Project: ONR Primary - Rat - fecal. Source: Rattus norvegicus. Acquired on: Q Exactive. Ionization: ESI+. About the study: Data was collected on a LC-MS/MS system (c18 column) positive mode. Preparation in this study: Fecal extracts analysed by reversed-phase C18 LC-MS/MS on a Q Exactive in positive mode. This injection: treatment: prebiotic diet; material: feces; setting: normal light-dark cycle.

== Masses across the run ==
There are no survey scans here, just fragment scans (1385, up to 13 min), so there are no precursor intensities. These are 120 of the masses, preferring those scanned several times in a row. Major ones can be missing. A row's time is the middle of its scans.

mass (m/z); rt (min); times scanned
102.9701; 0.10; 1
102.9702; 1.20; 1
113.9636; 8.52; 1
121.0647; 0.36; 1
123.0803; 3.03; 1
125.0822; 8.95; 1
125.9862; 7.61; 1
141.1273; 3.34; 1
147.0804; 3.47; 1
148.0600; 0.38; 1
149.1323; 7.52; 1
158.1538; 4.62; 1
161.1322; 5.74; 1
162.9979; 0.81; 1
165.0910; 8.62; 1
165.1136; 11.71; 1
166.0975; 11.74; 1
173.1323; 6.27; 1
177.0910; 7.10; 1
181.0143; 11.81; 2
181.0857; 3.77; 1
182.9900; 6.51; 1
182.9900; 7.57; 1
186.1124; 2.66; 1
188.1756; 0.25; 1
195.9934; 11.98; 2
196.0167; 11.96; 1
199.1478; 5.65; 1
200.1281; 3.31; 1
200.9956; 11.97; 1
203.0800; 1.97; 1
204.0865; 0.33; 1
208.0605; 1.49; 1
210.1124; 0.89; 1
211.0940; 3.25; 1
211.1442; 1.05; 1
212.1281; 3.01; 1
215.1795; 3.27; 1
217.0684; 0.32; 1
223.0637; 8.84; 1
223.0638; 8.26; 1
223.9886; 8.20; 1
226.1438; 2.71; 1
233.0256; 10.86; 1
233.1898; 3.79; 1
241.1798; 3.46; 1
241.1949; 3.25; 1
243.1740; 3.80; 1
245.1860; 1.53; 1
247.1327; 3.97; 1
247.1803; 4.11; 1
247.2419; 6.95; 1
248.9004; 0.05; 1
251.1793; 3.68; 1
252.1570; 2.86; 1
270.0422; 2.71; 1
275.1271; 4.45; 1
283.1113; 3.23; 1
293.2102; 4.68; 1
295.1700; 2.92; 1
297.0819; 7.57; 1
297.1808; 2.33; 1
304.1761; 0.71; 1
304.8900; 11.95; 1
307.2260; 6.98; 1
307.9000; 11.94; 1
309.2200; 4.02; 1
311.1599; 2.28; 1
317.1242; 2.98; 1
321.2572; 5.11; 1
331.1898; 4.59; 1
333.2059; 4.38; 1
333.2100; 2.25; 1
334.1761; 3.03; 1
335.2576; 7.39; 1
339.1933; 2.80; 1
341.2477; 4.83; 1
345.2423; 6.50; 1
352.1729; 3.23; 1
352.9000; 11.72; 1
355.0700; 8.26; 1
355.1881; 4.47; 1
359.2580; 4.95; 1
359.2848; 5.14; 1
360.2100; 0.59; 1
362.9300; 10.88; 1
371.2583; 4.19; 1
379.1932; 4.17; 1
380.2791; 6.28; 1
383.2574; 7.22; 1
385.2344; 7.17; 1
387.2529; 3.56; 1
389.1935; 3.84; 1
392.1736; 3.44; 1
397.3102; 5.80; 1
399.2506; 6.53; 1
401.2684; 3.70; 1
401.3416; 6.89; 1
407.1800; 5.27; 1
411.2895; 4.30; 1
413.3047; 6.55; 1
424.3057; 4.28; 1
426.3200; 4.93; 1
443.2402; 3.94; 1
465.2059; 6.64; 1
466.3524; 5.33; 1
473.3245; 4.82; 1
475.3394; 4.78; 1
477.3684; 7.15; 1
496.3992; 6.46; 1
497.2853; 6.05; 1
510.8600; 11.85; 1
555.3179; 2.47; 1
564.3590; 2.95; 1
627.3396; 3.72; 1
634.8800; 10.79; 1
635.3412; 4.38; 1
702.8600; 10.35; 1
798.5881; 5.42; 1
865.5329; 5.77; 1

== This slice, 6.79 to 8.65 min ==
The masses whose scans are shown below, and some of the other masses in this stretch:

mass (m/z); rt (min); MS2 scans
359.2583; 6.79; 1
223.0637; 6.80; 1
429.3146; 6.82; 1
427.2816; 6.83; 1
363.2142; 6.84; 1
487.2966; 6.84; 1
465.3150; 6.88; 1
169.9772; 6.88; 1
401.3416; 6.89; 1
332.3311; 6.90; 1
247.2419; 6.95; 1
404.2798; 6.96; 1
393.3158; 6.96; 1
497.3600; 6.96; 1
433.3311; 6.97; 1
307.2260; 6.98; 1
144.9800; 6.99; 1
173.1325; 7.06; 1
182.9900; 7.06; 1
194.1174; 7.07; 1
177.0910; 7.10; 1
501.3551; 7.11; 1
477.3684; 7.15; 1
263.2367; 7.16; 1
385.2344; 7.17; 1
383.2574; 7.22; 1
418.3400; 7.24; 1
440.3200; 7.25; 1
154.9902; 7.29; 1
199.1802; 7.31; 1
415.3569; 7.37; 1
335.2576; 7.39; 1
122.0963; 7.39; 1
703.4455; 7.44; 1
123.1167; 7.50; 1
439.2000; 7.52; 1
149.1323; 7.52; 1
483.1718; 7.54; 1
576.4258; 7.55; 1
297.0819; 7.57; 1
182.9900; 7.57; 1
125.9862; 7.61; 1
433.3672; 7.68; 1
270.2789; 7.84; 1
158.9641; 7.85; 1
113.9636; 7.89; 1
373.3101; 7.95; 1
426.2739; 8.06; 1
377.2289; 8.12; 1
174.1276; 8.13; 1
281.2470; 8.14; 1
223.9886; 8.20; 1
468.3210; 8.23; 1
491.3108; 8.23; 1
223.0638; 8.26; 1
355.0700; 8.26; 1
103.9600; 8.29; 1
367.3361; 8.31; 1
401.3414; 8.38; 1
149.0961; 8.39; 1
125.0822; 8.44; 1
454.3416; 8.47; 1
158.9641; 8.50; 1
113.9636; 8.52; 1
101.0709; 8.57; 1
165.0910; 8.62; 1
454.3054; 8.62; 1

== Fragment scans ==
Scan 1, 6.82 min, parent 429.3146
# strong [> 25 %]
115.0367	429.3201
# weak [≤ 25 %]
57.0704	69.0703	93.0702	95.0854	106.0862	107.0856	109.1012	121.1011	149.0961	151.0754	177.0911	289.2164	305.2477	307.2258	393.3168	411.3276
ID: Fragments with one fitting formula: 149.0961 C10H13O+, 121.1011 C9H13+, 109.1012 C8H13+, 107.0856 C8H11+, 106.0862 C4H12NO2+, 95.0854 C7H11+, 93.0702 C7H9+, 69.0703 C5H9+, 57.0704 C4H9+.

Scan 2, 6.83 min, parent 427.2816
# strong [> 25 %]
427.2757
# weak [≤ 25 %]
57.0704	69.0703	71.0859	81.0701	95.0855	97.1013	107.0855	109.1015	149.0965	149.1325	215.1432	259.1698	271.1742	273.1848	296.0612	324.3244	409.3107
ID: Fragments with one fitting formula: 149.1325 C11H17+, 149.0965 C10H13O+, 109.1015 C8H13+, 107.0855 C8H11+, 97.1013 C7H13+, 95.0855 C7H11+, 81.0701 C6H9+, 71.0859 C5H11+, 69.0703 C5H9+, 57.0704 C4H9+. Ranked ion formulas (unconfirmed): C25H40NaO4+, score 0.20.

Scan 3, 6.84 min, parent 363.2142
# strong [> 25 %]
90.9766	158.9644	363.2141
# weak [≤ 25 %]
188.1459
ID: Ion formula probably C19H32NaO5+. This ion alone may not settle the call.

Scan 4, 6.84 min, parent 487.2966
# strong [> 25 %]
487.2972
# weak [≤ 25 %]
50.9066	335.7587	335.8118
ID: Ion formula probably C26H44N2NaO3S+. This ion alone may not settle the call.

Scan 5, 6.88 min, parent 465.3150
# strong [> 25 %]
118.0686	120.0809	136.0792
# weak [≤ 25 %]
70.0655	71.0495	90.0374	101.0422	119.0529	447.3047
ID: Likely formula C26H44N2O3S ([M+H]+, ion C26H45N2O3S+). (p = 0.81).
Annotated peaks: 447.3047: C26H43N2O2S+ (loss of H2O) | 136.0792: C5H14NOS+ | 120.0809: C8H10N+ | 119.0529: C5H11OS+ | 118.0686: C5H12NS+ | 101.0422: C5H9S+ | 90.0374: C3H8NS+ | 71.0495: C4H7O+ | 70.0655: C4H8N+
Ranked candidates for C26H44N2O3S [M+H]+: CCCCCCCCCCCC(=O)NC(Cc1ccccc1)C(=O)NC(CO)CCSC (in silico) (17%) | not listed (83%)

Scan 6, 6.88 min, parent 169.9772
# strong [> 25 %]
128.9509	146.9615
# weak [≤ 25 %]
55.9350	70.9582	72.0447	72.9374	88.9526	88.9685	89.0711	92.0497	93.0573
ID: Reads as inorganic or metal-containing ion. (p = 0.80)

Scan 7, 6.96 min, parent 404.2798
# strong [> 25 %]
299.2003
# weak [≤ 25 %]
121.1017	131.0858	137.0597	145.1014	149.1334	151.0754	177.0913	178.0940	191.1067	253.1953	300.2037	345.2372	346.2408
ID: Ion formula probably C24H38NO4+. (p = 0.64).
Annotated peaks: 299.2003: C20H27O2+ | 191.1067: C12H15O2+ | 177.0913: C11H13O2+ | 151.0754: C9H11O2+ | 145.1014: C11H13+ | 137.0597: C8H9O2+ | 131.0858: C10H11+

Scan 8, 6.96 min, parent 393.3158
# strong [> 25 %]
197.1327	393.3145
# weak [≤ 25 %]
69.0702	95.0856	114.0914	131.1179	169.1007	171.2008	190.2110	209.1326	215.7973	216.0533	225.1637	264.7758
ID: Fragments with one fitting formula: 169.1007 C13H13+, 131.1179 C6H15N2O+, 114.0914 C6H12NO+, 95.0856 C7H11+, 69.0702 C5H9+.

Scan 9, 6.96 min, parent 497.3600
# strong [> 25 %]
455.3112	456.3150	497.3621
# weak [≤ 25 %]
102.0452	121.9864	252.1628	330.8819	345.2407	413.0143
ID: Ion formula probably C30H50NaO4+. This scan alone may not settle the call.

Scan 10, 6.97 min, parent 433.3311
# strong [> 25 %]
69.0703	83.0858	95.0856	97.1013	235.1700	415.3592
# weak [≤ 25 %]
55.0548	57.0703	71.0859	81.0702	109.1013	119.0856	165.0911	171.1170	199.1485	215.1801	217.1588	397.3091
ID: The ion is C27H45O4+. This scan alone may not settle the call. (p = 0.93).
Annotated peaks: 397.3091: C27H41O2+ (loss of 2 H2O) | 235.1700: C15H23O2+ | 217.1588: C15H21O+ | 215.1801: C16H23+ | 199.1485: C15H19+ | 171.1170: C13H15+ | 165.0911: C10H13O2+ | 119.0856: C9H11+ | 109.1013: C8H13+ | 97.1013: C7H13+ | 95.0856: C7H11+ | 83.0858: C6H11+ | 81.0702: C6H9+ | 71.0859: C5H11+ | 69.0703: C5H9+ | 57.0703: C4H9+ | 55.0548: C4H7+

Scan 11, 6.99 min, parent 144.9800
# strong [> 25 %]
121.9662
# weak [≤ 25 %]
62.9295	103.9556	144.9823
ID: Reads as inorganic or metal-containing ion. This scan alone may not settle the call. (p = 0.78)

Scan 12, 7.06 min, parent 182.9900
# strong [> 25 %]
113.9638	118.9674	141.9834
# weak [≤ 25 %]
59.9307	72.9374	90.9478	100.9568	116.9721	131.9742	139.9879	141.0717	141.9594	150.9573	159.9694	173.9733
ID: Reads as inorganic or metal-containing ion. (p = 0.80)

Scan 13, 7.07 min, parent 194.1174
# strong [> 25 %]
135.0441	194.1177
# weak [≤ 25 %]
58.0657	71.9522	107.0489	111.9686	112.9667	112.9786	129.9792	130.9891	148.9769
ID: Likely formula C11H16NO2 ([M]+, ion C11H16NO2+). (p = 0.81).
Annotated peaks: 194.1177: C11H16NO2+ precursor | 135.0441: C8H7O2+ (loss of C3H9N) | 107.0489: C7H7O+ (loss of C4H9NO) | 58.0657: C3H8N+
Ranked candidates for C11H16NO2 [M]+: (4-carboxyphenyl)methyl-trimethylazanium, C[N+](C)(C)Cc1ccc(C(=O)O)cc1 (48%) | (3-carboxyphenyl)methyl-trimethylazanium, C[N+](C)(C)Cc1cccc(C(=O)O)c1 (3%) | not listed (49%)

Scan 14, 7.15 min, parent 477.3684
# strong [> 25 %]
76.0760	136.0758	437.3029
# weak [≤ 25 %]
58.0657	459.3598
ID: Likely formula C28H48N2O4 ([M+H]+, ion C28H49N2O4+). Much of the strong signal is not assigned to this ion.

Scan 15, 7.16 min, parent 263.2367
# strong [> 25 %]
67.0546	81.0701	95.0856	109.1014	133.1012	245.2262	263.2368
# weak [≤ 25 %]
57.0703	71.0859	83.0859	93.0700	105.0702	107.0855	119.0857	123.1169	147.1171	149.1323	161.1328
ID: The ion is C18H31O+. (p = 1.00).
Annotated peaks: 263.2368: C18H31O+ precursor | 245.2262: C18H29+ (loss of H2O) | 161.1328: C12H17+ | 149.1323: C11H17+ | 147.1171: C11H15+ | 133.1012: C10H13+ | 123.1169: C9H15+ | 119.0857: C9H11+ | 109.1014: C8H13+ | 107.0855: C8H11+ | 105.0702: C8H9+ | 95.0856: C7H11+ | 93.0700: C7H9+ | 83.0859: C6H11+ | 81.0701: C6H9+ | 71.0859: C5H11+ | 67.0546: C5H7+ | 57.0703: C4H9+

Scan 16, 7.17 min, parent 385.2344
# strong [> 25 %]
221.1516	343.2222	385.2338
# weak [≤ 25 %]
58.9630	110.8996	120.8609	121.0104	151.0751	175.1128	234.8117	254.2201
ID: Ion formula probably C22H34NaO4+.

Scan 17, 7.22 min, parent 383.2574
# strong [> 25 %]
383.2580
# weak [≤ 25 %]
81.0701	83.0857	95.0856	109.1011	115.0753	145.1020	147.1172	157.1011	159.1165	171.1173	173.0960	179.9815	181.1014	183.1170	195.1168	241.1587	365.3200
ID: Ion formula probably C25H35O3+. (p = 0.80).
Annotated peaks: 383.2580: C25H35O3+ precursor | 241.1587: C17H21O+ | 195.1168: C15H15+ | 183.1170: C14H15+ | 181.1014: C14H13+ | 173.0960: C12H13O+ | 171.1173: C13H15+ | 159.1165: C12H15+ | 157.1011: C12H13+ | 147.1172: C11H15+ | 145.1020: C11H13+ | 115.0753: C6H11O2+ | 109.1011: C8H13+ | 95.0856: C7H11+ | 83.0857: C6H11+ | 81.0701: C6H9+
Ranked candidates for C25H34O3 [M+H]+: CC(=C1C=CC(=O)O1)C1CCC2C3CC=C4CC(O)CCC4(C)C3CCC12C (11%) | CC(C=CC=C(C)C=CC12OC1CC(O)CC2(C)C)=CC=CC=C(C)CC=O (3%) | not listed (86%)

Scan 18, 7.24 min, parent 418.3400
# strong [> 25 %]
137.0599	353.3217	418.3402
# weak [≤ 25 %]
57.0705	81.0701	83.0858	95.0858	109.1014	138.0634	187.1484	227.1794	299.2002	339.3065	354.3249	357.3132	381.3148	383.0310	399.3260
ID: Mass differences fit CH2O2 + H2O to 354.3249. Fragments with one fitting formula: 109.1014 C8H13+, 95.0858 C7H11+, 83.0858 C6H11+, 81.0701 C6H9+, 57.0705 C4H9+.

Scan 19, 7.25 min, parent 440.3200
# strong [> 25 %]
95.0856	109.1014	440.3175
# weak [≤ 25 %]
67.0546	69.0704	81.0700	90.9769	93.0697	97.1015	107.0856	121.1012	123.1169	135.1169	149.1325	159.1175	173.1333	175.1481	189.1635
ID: Fragments with one fitting formula: 173.1333 C13H17+, 159.1175 C12H15+, 149.1325 C11H17+, 135.1169 C10H15+, 123.1169 C9H15+, 121.1012 C9H13+, 109.1014 C8H13+, 107.0856 C8H11+, 97.1015 C7H13+, 95.0856 C7H11+, 93.0697 C7H9+, 81.0700 C6H9+, 69.0704 C5H9+, 67.0546 C5H7+. Ranked ion formulas (unconfirmed): C25H46NO3S+, score 0.26; C21H46NO8+, score 0.24.

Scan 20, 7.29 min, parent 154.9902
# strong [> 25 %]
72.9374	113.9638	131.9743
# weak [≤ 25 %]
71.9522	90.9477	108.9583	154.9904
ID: Reads as inorganic or metal-containing ion. (p = 0.80)

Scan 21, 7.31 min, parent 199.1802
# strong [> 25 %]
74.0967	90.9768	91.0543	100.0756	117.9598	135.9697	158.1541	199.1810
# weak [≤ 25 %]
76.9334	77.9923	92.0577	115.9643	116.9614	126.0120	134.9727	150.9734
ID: Ion formula probably C11H23N2O+. (p = 0.61).
Annotated peaks: 199.1810: C11H23N2O+ precursor | 158.1541: C9H20NO+ (loss of C2H3N) | 100.0756: C5H10NO+ (loss of C6H13N) | 91.0543: C7H7+ | 74.0967: C4H12N+

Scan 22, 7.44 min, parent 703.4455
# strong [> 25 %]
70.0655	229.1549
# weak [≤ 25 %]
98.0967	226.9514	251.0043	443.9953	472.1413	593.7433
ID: Fragments with one fitting formula: 98.0967 C6H12N+, 70.0655 C4H8N+. Commonly read as 70.0655 (proline immonium), though other structures fit.

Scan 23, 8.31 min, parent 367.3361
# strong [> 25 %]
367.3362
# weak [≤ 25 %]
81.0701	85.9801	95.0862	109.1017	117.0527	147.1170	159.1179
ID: [M+H-2H2O]+ of C27H46O2; a weak lead is 25-Hydroxycholesterol, CC(CCCC(C)(C)O)C1CCC2C3CC=C4CC(O)CCC4(C)C3CCC12C or something close to it. (p = 0.66).
Annotated peaks: 367.3362: C27H43+ precursor | 159.1179: C12H15+ | 147.1170: C11H15+ | 109.1017: C8H13+ | 95.0862: C7H11+ | 81.0701: C6H9+
Ranked candidates for C27H46O2 [M+H-2H2O]+: 25-Hydroxycholesterol, CC(CCCC(C)(C)O)C1CCC2C3CC=C4CC(O)CCC4(C)C3CCC12C (49%) | cholest-5-ene-3beta,24-diol, CC(C)C(O)CCC(C)C1CCC2C3CC=C4CC(O)CCC4(C)C3CCC12C (12%) | 20S-Hydroxycholesterol, CC(C)CCCC(C)(O)C1CCC2C3CC=C4CC(O)CCC4(C)C3CCC21C (4%) | not listed (35%)

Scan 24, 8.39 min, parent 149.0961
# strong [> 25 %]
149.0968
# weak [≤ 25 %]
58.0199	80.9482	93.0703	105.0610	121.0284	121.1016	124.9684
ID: The ion is C10H13O+. This scan alone may not settle the call.

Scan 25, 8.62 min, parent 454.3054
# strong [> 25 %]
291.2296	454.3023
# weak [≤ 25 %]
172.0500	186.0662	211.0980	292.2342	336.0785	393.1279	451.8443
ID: Ranked ion formulas (unconfirmed): C27H40N3O3+, score 0.09.

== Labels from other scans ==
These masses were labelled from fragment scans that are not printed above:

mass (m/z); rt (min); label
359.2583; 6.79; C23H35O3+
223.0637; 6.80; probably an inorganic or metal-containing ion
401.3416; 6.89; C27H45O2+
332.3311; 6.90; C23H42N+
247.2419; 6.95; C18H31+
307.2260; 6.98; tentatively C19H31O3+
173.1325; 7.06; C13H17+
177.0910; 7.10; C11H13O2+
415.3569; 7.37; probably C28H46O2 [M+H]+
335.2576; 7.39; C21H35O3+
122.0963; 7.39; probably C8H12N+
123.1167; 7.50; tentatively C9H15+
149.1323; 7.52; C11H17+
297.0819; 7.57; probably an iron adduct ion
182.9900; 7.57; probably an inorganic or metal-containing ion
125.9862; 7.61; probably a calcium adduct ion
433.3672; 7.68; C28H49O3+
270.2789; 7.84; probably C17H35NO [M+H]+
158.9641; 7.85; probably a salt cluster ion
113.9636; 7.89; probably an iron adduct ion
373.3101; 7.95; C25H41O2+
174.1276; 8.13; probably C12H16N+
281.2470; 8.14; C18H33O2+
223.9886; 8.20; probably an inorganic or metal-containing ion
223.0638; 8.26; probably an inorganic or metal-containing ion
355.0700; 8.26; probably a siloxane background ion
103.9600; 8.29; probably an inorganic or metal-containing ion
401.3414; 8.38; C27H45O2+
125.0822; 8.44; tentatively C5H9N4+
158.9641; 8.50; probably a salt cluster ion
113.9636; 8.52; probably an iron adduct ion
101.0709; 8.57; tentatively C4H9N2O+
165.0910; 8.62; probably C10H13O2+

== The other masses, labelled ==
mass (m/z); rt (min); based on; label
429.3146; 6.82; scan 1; unknown
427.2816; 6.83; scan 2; unknown
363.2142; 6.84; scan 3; tentatively C19H32NaO5+
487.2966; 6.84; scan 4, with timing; probably [M+Na]+ of the molecule that gives 465.3150 (C26H44N2O3S)
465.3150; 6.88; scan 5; probably C26H44N2O3S [M+H]+
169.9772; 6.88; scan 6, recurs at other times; probably an inorganic or metal-containing ion (perhaps background, or a peak's tail)
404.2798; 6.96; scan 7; tentatively C24H38NO4+
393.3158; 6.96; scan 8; unknown
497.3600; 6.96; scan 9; tentatively C30H50NaO4+
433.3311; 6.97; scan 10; probably C27H45O4+
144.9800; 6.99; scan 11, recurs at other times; probably an inorganic or metal-containing ion (perhaps background, or a peak's tail)
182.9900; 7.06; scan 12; probably an inorganic or metal-containing ion
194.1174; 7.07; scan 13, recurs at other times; probably C11H16NO2 [M]+ (perhaps background, or a peak's tail)
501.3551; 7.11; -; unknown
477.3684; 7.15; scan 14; probably C28H48N2O4 [M+H]+ (the spectrum may be mixed)
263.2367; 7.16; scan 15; C18H31O+
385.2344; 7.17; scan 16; tentatively C22H34NaO4+
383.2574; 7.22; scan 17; tentatively C25H35O3+
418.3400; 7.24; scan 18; unknown
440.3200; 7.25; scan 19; unknown
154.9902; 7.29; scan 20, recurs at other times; probably an inorganic or metal-containing ion (perhaps background, or a peak's tail)
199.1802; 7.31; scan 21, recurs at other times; tentatively C11H23N2O+ (perhaps background, or a peak's tail)
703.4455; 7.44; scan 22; unknown
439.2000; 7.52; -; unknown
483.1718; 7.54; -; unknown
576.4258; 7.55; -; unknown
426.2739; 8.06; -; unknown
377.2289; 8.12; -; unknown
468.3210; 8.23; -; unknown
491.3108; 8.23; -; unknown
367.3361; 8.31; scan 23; tentatively 25-Hydroxycholesterol or an isomer, C27H46O2 [M+H-2H2O]+
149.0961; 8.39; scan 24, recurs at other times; probably C10H13O+ (perhaps background, or a peak's tail)
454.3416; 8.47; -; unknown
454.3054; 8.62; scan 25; unknown

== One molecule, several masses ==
- At 6.88 min, 2 masses probably come from one molecule, C26H44N2O3S: 465.3150 [M+H]+ and 487.2966 [M+Na]+.